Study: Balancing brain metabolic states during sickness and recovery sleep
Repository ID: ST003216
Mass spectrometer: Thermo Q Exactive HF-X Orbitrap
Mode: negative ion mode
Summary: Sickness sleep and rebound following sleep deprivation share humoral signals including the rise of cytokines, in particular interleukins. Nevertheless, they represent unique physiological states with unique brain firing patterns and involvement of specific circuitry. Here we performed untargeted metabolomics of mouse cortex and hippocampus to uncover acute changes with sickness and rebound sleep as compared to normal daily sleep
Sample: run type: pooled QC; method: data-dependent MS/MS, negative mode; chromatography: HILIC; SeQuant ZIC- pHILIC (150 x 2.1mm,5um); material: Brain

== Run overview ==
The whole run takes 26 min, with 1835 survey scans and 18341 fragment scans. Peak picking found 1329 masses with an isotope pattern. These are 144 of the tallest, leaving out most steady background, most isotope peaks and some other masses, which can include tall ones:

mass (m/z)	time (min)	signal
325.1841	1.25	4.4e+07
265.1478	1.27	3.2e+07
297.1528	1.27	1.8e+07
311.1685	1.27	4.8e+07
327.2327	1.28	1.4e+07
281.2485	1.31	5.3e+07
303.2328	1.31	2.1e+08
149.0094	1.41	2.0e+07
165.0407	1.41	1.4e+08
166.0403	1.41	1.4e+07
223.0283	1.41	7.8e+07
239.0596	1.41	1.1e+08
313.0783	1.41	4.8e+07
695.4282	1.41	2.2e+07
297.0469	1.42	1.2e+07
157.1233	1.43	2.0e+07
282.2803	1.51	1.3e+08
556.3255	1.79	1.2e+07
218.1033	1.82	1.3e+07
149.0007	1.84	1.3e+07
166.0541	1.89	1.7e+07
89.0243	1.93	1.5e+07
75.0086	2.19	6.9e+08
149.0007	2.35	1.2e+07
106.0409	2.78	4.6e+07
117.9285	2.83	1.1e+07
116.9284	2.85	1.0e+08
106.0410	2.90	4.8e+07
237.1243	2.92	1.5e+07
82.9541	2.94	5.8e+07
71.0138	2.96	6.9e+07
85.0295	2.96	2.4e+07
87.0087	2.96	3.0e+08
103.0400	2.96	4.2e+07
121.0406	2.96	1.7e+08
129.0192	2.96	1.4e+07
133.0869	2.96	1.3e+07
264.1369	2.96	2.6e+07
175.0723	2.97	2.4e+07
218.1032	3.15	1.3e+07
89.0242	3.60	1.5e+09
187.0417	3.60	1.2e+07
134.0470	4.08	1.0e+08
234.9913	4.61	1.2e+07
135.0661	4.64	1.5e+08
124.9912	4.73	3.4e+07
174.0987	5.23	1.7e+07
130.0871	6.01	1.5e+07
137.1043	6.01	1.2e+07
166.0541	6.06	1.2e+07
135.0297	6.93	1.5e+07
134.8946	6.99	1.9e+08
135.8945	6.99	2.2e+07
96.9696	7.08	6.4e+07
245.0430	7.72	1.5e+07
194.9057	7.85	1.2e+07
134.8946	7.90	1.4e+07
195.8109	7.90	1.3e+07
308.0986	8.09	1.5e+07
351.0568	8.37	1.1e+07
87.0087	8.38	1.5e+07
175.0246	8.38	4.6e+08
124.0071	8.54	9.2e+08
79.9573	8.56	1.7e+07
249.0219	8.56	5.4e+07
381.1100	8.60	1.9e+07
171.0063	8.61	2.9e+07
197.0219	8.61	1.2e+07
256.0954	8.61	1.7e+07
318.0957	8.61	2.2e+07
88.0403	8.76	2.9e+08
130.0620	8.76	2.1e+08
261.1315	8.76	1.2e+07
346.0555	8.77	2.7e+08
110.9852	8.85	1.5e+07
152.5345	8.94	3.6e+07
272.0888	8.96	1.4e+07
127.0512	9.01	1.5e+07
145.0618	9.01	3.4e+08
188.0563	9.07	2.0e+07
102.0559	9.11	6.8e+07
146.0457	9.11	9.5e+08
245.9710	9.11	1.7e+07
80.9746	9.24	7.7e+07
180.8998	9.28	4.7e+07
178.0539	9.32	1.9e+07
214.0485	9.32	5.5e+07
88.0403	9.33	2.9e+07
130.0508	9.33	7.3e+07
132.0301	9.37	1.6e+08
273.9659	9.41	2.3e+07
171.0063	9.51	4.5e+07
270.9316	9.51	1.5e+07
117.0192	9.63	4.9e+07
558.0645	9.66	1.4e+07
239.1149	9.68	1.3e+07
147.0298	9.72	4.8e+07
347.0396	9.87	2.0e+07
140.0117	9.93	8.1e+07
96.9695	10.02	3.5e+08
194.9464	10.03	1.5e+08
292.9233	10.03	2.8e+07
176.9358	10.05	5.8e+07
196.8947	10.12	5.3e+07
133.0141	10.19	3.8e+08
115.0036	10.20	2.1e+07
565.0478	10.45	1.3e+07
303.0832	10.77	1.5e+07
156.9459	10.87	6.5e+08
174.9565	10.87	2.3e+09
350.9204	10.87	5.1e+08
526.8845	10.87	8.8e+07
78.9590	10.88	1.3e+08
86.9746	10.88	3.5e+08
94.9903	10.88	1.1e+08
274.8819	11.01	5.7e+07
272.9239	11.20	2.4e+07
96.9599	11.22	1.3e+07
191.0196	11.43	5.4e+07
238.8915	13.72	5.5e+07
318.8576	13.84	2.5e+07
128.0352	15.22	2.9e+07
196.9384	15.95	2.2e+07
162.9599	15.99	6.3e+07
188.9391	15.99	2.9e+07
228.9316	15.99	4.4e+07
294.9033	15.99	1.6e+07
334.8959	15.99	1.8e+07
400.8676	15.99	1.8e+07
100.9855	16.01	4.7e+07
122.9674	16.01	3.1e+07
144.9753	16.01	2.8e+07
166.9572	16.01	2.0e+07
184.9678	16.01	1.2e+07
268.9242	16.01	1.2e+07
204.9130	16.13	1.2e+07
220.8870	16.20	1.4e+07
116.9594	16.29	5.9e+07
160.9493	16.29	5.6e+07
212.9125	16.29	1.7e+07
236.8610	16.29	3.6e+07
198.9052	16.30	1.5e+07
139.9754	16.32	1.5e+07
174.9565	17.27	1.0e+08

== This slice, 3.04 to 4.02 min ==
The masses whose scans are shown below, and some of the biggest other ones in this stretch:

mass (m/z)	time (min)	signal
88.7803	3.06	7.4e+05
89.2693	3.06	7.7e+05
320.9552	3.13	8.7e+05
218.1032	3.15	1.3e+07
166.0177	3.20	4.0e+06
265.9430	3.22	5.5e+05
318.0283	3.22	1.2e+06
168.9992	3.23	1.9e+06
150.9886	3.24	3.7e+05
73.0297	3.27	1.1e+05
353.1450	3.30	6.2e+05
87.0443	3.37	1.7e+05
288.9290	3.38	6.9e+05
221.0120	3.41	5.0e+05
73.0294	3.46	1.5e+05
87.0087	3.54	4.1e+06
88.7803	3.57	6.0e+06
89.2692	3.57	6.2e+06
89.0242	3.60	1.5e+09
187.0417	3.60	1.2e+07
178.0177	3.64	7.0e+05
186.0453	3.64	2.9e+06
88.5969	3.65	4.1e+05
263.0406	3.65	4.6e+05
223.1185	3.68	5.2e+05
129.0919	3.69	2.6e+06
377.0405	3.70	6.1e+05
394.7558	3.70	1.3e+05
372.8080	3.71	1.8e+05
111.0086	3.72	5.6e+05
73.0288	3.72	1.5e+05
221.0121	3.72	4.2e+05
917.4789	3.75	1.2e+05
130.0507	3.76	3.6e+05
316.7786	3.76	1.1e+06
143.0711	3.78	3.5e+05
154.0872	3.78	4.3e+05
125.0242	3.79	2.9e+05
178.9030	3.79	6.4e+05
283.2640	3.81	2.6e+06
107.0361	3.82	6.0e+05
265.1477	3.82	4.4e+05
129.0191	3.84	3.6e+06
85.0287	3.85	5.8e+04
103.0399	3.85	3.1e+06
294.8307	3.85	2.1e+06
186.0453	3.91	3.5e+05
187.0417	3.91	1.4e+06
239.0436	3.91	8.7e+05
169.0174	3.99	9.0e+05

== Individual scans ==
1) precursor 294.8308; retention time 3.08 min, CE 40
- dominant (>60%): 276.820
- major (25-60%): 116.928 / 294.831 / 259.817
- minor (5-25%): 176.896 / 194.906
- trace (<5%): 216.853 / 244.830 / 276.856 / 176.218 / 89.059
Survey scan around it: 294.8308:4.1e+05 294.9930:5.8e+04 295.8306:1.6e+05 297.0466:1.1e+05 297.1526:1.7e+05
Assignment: Likely inorganic or metal-containing ion. Estimated probability 0.80.

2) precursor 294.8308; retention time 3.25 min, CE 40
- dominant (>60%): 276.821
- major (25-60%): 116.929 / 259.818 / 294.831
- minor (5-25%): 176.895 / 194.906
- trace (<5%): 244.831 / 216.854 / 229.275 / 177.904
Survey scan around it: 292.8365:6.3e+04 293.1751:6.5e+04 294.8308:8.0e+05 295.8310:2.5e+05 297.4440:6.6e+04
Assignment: Likely inorganic or metal-containing ion. Estimated probability 0.80.

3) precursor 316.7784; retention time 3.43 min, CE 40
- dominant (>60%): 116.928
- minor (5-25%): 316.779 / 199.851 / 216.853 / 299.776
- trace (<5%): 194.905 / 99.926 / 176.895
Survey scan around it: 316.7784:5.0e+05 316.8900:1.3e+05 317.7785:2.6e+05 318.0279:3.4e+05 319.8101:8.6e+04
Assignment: Likely inorganic or metal-containing ion. Estimated probability 0.80.

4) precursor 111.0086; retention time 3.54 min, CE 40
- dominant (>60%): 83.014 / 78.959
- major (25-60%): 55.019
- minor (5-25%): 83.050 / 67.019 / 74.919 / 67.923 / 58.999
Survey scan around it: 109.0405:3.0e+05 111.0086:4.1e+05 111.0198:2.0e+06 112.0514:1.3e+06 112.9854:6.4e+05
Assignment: Ion C5H3O3-, likely [M-H]- of C5H4O3; structure open. Estimated probability 0.98.
Fragment ions: 55.019 = C3H3O- loss of C2O2; 67.019 = C4H3O- loss of CO2; 83.014 = C4H3O2- loss of CO

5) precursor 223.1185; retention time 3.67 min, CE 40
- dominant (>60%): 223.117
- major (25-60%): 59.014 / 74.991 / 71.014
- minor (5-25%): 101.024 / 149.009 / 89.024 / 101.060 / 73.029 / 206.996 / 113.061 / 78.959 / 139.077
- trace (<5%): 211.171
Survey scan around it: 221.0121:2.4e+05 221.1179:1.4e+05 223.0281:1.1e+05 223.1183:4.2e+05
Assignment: Composition C9H19O6-; not identified further. Estimated probability 0.99.
Fragment ions: 59.014 = C2H3O2-; 71.014 = C3H3O2-; 73.029 = C3H5O2-; 89.024 = C3H5O3-; 101.024 = C4H5O3-; 101.060 = C5H9O2-; 113.061 = C6H9O2-; 139.077 = C8H11O2-; 223.117 = C9H19O6- precursor

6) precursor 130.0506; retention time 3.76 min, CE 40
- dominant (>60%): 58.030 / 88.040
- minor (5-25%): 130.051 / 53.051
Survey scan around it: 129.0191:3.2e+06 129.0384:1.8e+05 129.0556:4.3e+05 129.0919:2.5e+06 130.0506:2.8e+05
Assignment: Composition C5H8NO3-; not identified further. Estimated probability 0.95.
Fragment ions: 58.030 = C2H4NO- loss of C3H4O2; 88.040 = C3H6NO2- loss of C2H2O; 130.051 = C5H8NO3- precursor

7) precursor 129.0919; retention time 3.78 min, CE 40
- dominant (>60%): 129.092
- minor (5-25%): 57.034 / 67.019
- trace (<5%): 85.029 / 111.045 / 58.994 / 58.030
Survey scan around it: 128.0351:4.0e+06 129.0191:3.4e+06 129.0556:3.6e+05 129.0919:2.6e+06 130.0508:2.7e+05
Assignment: Ion C7H13O2-, likely [M-H]- of C7H14O2; structure open. Estimated probability 0.96.
Fragment ions: 57.034 = C3H5O- loss of C4H8O; 67.019 = C4H3O-; 85.029 = C4H5O2- loss of C3H8; 129.092 = C7H13O2- precursor

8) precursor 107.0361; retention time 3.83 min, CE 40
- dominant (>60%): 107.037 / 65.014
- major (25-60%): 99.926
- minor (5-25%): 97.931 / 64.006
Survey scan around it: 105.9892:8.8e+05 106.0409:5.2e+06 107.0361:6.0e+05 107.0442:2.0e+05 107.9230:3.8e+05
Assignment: Ion C4H3N4-, likely [M-H]- of C4H4N4; structure open. Estimated probability 0.98.
Fragment ions: 65.014 = C3HN2- loss of CH2N2; 107.037 = C4H3N4- precursor

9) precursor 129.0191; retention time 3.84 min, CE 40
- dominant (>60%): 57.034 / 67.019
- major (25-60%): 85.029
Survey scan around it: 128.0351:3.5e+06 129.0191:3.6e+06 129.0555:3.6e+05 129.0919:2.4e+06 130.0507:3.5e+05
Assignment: Composition C5H5O4-; not identified further. Estimated probability 1.00.
Fragment ions: 57.034 = C3H5O- loss of C2O3; 67.019 = C4H3O- loss of CH2O3; 85.029 = C4H5O2- loss of CO2

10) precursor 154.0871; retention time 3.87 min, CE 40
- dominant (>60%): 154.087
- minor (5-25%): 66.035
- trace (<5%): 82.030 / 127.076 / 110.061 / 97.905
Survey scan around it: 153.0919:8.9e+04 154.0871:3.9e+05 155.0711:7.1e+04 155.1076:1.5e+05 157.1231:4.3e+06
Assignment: Ion C8H12NO2-, likely [M-H]- of C8H13NO2; structure open. Estimated probability 0.90.
Fragment ions: 66.035 = C4H4N- loss of C4H8O2; 82.030 = C4H4NO- loss of C4H8O; 110.061 = C6H8NO- loss of C2H4O; 127.076 = C7H11O2- loss of HCN; 154.087 = C8H12NO2- precursor

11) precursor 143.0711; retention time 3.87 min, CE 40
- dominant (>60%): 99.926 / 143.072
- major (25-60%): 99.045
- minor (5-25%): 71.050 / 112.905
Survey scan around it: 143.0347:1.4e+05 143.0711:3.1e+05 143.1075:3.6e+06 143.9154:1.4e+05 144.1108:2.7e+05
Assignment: Composition C7H11O3-; not identified further. The spectrum may be mixed.

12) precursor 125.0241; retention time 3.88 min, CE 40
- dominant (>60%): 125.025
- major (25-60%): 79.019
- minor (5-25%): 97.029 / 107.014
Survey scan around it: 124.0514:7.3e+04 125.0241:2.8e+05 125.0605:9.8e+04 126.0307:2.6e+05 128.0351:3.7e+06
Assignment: Composition C6H5O3-; not identified further. Estimated probability 1.00.
Fragment ions: 79.019 = C5H3O- loss of CH2O2; 97.029 = C5H5O2- loss of CO; 125.025 = C6H5O3- precursor

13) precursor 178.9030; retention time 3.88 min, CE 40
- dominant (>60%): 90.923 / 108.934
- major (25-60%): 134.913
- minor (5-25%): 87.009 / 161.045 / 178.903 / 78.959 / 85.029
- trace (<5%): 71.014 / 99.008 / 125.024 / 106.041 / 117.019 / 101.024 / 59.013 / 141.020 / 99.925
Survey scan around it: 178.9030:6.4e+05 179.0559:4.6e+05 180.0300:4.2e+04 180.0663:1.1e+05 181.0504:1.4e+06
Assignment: Likely inorganic or metal-containing ion. A better scan would help confirm this. Estimated probability 0.78.

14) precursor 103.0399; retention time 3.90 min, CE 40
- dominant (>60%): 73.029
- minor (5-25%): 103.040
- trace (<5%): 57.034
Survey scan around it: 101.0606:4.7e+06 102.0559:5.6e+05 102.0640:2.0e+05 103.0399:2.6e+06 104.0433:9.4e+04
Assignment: Composition C4H7O3-; not identified further. Estimated probability 1.00.
Fragment ions: 73.029 = C3H5O2- loss of CH2O; 103.040 = C4H7O3- precursor

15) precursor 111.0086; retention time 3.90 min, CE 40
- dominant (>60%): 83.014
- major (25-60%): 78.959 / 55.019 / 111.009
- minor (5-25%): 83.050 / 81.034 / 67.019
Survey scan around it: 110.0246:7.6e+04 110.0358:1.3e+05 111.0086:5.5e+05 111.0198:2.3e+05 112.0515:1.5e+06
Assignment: Ion C5H3O3-, likely [M-H]- of C5H4O3; structure open. Estimated probability 0.98.
Fragment ions: 55.019 = C3H3O- loss of C2O2; 67.019 = C4H3O- loss of CO2; 83.014 = C4H3O2- loss of CO; 111.009 = C5H3O3- precursor

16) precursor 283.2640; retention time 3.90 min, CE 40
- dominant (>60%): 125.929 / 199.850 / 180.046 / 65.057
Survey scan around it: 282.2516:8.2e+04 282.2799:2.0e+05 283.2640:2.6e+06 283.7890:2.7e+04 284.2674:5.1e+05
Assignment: Composition C18H35O2-; not identified further. Much of the strong signal is not assigned to this ion.

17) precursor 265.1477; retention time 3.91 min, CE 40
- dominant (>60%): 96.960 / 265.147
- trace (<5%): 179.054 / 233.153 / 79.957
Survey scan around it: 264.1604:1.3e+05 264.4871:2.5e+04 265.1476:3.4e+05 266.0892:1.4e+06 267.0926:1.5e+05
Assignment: Ion C12H25O4S-, likely [M-H]- of C12H26O4S; structure open. Estimated probability 0.91. Class: Organic sulfuric acids and derivatives.
Fragment ions: 96.960 = HO4S-; 265.147 = C12H25O4S- precursor

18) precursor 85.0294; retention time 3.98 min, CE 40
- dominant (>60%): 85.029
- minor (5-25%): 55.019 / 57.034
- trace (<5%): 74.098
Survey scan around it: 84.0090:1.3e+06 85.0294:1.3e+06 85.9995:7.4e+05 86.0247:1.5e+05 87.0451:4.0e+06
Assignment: Ion C4H5O2-, likely [M-H]- of C4H6O2; structure open. Estimated probability 0.93.
Fragment ions: 55.019 = C3H3O- loss of CH2O; 57.034 = C3H5O- loss of CO; 85.029 = C4H5O2- precursor
Candidates for C4H6O2 [M-H]-, with the chance of each: Methacrylic acid, C=C(C)C(=O)O (0.25); Cyclopropane carboxylic acid, O=C(O)C1CC1 (0.08); 3-methyl-2H-oxet-4-ol, CC1=C(O)OC1 (0.04); none of these (0.63)

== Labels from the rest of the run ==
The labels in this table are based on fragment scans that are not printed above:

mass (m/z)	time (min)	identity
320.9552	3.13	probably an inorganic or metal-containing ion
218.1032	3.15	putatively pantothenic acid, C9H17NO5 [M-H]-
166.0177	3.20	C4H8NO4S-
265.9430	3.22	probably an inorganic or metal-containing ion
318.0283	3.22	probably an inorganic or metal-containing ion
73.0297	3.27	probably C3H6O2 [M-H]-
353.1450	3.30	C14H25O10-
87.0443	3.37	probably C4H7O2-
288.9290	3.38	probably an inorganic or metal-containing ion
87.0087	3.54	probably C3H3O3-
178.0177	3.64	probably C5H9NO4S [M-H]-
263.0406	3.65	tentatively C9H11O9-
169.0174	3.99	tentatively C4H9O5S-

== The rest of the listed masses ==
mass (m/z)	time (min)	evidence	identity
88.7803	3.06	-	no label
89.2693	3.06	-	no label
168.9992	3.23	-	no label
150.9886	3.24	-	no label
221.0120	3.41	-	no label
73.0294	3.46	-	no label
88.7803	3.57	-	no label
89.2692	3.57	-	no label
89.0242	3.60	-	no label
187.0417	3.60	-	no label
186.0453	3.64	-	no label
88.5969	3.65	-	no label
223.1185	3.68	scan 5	C9H19O6-
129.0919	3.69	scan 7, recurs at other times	probably C7H14O2 [M-H]- (perhaps background, or a peak's tail)
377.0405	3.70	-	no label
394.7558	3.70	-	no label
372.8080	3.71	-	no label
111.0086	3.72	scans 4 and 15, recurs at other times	probably C5H4O3 [M-H]- (perhaps background, or a peak's tail)
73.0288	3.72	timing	probably an in-source fragment of the molecule that gives 223.1185 (C9H19O6-)
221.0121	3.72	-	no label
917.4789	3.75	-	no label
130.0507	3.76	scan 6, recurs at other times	C5H8NO3- (perhaps background, or a peak's tail)
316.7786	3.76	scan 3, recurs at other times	probably an inorganic or metal-containing ion (perhaps background, or a peak's tail)
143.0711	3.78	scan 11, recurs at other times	probably C7H11O3- (the spectrum may be mixed) (perhaps background, or a peak's tail)
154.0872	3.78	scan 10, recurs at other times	probably C8H13NO2 [M-H]- (perhaps background, or a peak's tail)
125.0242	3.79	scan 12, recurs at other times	C6H5O3- (perhaps background, or a peak's tail)
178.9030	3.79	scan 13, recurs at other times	probably an inorganic or metal-containing ion (perhaps background, or a peak's tail)
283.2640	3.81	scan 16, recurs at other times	probably C18H35O2- (the spectrum may be mixed) (perhaps background, or a peak's tail)
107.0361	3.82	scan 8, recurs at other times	probably C4H4N4 [M-H]- (perhaps background, or a peak's tail)
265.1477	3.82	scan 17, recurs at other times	probably C12H26O4S [M-H]- (perhaps background, or a peak's tail)
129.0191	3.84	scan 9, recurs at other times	C5H5O4- (perhaps background, or a peak's tail)
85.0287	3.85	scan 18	probably C4H6O2 [M-H]-
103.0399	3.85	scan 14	C4H7O3-
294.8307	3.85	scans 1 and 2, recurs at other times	probably an inorganic or metal-containing ion (perhaps background, or a peak's tail)
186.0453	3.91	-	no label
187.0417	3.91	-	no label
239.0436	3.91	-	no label